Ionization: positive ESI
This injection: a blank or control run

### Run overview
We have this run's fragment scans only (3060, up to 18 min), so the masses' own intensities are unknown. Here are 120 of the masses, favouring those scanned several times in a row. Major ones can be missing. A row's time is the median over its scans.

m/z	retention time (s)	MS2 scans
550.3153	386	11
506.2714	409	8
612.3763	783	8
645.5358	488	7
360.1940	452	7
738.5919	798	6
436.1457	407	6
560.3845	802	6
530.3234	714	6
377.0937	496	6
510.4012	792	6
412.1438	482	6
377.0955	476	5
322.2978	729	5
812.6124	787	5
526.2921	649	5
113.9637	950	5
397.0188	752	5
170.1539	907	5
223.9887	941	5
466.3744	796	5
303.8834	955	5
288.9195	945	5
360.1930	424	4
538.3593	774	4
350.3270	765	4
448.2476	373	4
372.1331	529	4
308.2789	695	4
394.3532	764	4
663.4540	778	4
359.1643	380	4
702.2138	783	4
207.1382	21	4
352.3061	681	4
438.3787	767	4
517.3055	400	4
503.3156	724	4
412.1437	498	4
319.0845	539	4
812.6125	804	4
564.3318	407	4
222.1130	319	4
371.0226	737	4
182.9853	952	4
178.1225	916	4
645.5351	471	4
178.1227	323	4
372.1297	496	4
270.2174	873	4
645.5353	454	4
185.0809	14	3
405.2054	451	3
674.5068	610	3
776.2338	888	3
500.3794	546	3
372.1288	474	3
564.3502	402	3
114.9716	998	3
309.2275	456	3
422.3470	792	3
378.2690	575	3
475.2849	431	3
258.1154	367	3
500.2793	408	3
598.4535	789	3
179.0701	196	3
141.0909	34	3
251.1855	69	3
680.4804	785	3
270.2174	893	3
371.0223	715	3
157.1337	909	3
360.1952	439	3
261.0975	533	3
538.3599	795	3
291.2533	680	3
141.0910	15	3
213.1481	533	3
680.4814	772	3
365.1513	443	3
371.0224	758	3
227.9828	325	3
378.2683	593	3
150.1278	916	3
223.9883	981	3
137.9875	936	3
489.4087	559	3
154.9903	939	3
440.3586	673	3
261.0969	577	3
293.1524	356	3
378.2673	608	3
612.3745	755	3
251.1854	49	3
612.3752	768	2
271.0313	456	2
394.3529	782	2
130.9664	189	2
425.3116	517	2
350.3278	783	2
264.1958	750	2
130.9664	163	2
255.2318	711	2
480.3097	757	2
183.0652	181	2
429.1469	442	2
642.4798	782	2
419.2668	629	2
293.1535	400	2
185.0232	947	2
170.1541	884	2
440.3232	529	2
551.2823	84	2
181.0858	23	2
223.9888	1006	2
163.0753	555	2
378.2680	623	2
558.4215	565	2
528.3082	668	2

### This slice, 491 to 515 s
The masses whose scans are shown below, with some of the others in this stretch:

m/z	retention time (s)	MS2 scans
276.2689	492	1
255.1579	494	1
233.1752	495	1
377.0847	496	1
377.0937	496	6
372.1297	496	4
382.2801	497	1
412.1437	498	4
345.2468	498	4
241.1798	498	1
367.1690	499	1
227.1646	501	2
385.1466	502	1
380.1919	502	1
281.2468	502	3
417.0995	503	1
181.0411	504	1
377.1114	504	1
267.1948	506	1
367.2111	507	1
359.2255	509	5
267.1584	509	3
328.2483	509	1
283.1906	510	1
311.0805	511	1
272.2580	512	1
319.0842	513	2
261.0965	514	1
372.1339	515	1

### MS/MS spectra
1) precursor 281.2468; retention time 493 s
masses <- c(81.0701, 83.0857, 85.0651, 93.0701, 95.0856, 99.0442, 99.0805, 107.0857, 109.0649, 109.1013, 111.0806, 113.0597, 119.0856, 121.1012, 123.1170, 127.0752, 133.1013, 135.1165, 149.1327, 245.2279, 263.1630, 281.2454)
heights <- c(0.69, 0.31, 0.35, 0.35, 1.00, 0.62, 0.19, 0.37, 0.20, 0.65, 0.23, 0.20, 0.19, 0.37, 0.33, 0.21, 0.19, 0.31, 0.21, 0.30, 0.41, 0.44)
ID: Composition C18H33O2+; not identified further. Estimated probability 1.00.

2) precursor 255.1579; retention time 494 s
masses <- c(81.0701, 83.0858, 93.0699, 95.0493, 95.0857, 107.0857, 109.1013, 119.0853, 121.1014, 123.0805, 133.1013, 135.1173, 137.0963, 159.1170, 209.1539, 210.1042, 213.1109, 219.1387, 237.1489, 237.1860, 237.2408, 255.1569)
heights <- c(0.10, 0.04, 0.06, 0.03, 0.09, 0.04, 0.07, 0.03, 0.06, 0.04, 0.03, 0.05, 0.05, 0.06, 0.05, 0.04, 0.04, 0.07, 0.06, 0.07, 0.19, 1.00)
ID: Mass differences fit H2O to 237.1489, C3H6 to 213.1109, CH2O2 to 209.1539, C6H10O4 to 109.1013. C14H23O4+; most likely C14H22O4 as [M+H]+. No structure assigned. This scan alone may not settle the call. Estimated probability 0.70.

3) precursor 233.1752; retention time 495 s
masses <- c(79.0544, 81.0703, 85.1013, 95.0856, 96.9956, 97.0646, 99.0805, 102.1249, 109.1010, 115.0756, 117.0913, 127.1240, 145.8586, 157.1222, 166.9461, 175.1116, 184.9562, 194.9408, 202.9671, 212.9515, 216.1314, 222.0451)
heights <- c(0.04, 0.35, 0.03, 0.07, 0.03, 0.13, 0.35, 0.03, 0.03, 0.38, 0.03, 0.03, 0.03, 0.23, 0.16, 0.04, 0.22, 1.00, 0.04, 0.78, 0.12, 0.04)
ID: Best ion formula, uncertain: C12H25O4+. The call may need more than this one scan. Much of the strong signal is not assigned to this ion.

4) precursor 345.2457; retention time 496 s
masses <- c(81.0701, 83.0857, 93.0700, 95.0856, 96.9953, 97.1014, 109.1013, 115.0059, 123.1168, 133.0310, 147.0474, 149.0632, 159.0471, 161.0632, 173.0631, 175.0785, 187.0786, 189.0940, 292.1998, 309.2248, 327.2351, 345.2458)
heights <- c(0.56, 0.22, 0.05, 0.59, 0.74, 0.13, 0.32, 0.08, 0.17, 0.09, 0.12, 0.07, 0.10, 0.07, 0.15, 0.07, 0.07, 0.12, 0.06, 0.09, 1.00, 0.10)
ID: Mass differences fit H2O to 327.2351. Small ions: 109.1013 C8H13+, 97.1014 C7H13+, 95.0856 C7H11+, 83.0857 C6H11+, 81.0701 C6H9+. Candidate ion formulas, none certain: C19H37O3S+, score 0.45. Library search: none.

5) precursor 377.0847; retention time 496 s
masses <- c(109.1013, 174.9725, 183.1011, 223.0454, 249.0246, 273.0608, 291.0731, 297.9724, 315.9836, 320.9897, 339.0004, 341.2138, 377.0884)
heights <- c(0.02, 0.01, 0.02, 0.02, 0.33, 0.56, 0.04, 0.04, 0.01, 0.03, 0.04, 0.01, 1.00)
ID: Candidate ion formulas, none certain: C11H22O12P+, score 0.23; C18H17O9+, score 0.15; C13H17N2O11+, score 0.10. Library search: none.

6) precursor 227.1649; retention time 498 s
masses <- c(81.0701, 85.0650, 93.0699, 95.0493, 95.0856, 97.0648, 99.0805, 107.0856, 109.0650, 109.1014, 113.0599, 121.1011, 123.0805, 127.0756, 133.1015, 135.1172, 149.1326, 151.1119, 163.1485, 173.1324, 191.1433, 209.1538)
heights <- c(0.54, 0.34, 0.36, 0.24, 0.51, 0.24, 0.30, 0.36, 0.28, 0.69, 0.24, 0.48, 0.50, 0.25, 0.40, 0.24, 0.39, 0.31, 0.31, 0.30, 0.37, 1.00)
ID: Composition C13H23O3+; not identified further. Estimated probability 1.00.

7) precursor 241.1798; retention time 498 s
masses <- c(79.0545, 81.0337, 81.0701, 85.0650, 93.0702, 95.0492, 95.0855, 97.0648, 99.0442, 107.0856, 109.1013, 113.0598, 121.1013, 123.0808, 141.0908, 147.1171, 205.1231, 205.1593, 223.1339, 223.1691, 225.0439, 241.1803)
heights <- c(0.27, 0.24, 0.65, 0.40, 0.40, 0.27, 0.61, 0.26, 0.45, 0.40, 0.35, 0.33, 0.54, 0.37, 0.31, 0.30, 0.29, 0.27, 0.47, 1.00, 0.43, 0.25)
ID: C14H25O3+; most likely C14H24O3 as [M+H]+. No structure assigned. Estimated probability 0.72.

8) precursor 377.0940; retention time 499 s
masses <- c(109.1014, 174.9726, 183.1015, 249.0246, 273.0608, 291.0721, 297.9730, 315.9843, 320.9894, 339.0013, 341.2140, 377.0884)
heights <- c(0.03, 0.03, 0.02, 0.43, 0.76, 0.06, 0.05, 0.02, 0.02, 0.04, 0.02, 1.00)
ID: Candidate ion formulas, none certain: C12H17N4O10+, score 0.24. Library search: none.

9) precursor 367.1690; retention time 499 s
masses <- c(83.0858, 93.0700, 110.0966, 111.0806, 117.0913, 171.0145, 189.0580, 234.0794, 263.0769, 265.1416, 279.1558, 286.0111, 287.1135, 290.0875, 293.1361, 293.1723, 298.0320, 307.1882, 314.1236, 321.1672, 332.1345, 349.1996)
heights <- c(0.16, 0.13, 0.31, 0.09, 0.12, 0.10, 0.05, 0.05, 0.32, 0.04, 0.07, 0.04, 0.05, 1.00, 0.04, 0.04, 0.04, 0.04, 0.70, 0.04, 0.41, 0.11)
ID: Mass differences fit H2O + NH3 to 332.1345. Small ions: 110.0966 C7H12N+, 93.0700 C7H9+, 83.0858 C6H11+. No formula scored well. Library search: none.

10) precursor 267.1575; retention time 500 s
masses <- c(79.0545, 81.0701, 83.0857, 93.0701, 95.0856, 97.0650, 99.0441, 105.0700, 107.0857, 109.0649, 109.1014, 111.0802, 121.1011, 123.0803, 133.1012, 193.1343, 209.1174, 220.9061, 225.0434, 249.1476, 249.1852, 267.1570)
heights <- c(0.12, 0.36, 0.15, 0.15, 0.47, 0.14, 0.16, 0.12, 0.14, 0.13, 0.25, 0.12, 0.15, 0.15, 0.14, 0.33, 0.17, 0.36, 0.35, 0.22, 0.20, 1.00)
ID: Composition C15H23O4+; not identified further. Estimated probability 0.99.

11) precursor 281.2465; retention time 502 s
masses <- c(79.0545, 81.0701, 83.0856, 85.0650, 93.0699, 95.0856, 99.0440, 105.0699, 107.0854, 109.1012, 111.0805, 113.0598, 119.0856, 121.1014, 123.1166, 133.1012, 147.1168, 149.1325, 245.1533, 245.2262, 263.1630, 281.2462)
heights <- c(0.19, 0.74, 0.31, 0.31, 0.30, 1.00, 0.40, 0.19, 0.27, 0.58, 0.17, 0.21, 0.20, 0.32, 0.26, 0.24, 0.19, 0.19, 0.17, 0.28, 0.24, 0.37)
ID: Composition C18H33O2+; not identified further. Estimated probability 1.00.

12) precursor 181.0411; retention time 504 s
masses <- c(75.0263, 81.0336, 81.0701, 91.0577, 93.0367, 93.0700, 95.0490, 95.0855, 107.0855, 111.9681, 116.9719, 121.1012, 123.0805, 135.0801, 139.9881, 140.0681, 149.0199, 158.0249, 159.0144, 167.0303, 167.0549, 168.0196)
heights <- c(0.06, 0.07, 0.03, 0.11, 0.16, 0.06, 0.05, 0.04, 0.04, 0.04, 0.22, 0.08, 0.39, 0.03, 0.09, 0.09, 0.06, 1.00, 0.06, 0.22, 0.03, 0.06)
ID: Small ions: 93.0700 C7H9+. No formula scored well. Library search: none.

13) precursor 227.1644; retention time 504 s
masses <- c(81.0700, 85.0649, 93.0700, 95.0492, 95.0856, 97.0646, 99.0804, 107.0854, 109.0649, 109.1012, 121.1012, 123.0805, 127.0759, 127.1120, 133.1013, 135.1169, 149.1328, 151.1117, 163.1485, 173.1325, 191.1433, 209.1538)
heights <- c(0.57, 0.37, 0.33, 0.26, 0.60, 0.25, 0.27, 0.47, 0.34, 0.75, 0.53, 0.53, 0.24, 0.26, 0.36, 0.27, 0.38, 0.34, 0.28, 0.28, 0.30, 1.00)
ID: Composition C13H23O3+; not identified further. Estimated probability 1.00.

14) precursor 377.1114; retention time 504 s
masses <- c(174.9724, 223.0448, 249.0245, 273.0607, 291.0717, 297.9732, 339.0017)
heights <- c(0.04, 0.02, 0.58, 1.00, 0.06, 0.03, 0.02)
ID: Candidate ion formulas, none certain: C14H22N2O8P+, score 0.24; C15H21O11+, score 0.13. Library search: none.

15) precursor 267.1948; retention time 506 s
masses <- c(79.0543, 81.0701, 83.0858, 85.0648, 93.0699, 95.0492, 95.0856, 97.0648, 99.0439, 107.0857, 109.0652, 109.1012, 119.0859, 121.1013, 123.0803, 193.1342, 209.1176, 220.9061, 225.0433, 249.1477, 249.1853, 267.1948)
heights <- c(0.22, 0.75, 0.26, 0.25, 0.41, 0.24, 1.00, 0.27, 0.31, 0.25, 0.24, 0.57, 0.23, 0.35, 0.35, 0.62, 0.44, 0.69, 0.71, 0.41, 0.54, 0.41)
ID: Composition C16H27O3+; not identified further. Estimated probability 0.99.

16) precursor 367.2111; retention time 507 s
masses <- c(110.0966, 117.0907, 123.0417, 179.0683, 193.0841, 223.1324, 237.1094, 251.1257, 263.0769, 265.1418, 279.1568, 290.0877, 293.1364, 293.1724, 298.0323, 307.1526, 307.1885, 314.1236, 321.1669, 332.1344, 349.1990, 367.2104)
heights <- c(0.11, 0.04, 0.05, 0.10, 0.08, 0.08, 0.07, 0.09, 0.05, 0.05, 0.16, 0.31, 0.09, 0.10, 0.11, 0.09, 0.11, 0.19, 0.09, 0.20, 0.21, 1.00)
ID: Mass differences fit H2O to 349.1990, C2H4O2 to 307.1885. Small ions: 110.0966 C7H12N+. No formula scored well. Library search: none.

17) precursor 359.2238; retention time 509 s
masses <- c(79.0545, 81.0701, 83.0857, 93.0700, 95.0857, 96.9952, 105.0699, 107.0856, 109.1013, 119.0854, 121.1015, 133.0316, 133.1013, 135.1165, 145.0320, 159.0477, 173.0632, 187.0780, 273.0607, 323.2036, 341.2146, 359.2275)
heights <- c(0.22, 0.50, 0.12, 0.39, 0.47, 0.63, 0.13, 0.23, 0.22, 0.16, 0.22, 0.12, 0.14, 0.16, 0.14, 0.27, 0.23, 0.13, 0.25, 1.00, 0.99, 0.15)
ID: Likely metal adduct ion. Estimated probability 0.53.

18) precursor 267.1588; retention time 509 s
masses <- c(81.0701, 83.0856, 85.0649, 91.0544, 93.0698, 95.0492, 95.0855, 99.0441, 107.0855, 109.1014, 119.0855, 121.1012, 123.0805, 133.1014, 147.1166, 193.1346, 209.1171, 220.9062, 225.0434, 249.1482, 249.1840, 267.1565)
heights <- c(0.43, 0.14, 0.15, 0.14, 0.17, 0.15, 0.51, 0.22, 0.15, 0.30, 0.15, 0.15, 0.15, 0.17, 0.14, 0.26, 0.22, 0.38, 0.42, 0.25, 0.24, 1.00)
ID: Composition C15H23O4+; not identified further. Estimated probability 0.99.

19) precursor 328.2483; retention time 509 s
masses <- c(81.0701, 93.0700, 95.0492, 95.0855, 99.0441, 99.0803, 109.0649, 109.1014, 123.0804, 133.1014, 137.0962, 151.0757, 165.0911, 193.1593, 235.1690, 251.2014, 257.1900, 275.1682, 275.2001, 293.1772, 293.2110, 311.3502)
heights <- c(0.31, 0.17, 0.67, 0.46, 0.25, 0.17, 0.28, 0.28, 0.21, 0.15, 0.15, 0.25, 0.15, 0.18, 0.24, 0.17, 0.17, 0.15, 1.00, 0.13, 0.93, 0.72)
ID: C18H34NO4+; most likely C18H30O4 as [M+NH4]+. No structure assigned. Estimated probability 0.93.

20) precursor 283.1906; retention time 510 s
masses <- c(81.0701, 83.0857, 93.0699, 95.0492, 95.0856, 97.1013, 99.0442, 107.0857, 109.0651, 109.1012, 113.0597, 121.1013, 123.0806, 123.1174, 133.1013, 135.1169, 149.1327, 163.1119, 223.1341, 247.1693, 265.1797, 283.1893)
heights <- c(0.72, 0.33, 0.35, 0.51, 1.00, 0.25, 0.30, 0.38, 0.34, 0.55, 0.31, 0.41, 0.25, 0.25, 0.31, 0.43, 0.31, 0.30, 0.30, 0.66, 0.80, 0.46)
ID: C16H27O4+; most likely C16H26O4 as [M+H]+. No structure assigned. Estimated probability 0.77.

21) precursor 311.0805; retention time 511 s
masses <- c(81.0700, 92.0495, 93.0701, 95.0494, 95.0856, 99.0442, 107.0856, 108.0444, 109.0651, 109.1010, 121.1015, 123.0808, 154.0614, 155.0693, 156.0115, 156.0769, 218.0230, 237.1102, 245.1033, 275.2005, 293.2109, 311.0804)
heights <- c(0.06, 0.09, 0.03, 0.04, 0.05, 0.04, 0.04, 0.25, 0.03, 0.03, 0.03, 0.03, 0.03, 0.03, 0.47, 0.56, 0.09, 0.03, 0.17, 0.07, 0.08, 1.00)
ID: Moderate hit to Sulfadimethoxine, COc1cc(NS(=O)(=O)c2ccc(N)cc2)nc(OC)n1; C12H14N4O4S as [M+H]+. The formula is firmer than the structure. The spectrum does not separate it from Sulfadoxine (COc1ncnc(NS(=O)(=O)c2ccc(N)cc2)c1OC).

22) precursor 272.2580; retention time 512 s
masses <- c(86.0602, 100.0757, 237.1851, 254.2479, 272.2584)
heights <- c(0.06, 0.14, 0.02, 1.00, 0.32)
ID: C16H34NO2+; most likely C16H33NO2 as [M+H]+. No structure assigned. Estimated probability 0.80.
Chance of each structure for C16H33NO2 [M+H]+: CCCCCCCCCCCCN1CCOC(O)C1 (in silico) (0.11) | something else (0.89)

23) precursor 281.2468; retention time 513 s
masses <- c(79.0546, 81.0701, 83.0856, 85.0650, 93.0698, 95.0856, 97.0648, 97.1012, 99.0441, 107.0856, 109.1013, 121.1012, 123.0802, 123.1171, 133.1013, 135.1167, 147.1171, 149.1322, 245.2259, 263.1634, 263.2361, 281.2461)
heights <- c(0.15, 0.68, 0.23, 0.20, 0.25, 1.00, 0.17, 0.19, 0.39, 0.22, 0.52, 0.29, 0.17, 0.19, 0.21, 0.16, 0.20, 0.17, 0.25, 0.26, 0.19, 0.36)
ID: Composition C18H33O2+; not identified further. Estimated probability 1.00.

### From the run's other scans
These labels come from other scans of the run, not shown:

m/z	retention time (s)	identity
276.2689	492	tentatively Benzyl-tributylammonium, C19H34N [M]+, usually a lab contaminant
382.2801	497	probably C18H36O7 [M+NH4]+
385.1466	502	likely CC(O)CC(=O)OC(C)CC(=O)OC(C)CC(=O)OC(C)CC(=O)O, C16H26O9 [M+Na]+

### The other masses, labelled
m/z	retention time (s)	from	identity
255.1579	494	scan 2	probably C14H22O4 [M+H]+
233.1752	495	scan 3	tentatively C12H25O4+ (the spectrum may be mixed)
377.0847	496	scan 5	not assigned
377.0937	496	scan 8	not assigned
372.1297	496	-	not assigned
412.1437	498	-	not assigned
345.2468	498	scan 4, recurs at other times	not assigned (perhaps background, or a peak's tail)
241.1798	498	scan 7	probably C14H24O3 [M+H]+
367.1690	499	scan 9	not assigned
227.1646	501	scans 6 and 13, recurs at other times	C13H23O3+ (perhaps background, or a peak's tail)
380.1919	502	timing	probably [M+NH4]+ of the molecule that gives 385.1466 (C16H26O9)
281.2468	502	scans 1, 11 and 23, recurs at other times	C18H33O2+ (perhaps background, or a peak's tail)
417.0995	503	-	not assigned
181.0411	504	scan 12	not assigned
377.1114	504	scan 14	not assigned
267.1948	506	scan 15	C16H27O3+
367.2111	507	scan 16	not assigned
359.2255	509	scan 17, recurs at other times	probably a metal adduct ion (perhaps background, or a peak's tail)
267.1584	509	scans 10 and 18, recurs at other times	C15H23O4+ (perhaps background, or a peak's tail)
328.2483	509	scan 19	probably C18H30O4 [M+NH4]+
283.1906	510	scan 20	probably C16H26O4 [M+H]+
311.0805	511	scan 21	tentatively Sulfadimethoxine or an isomer, C12H14N4O4S [M+H]+, often an added standard
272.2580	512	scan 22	probably C16H33NO2 [M+H]+
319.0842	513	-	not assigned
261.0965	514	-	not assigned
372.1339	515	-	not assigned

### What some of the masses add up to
- At 502 s, 2 masses probably come from one molecule, likely CC(O)CC(=O)OC(C)CC(=O)OC(C)CC(=O)OC(C)CC(=O)O (C16H26O9): 385.1466 [M+Na]+ and 380.1919 [M+NH4]+.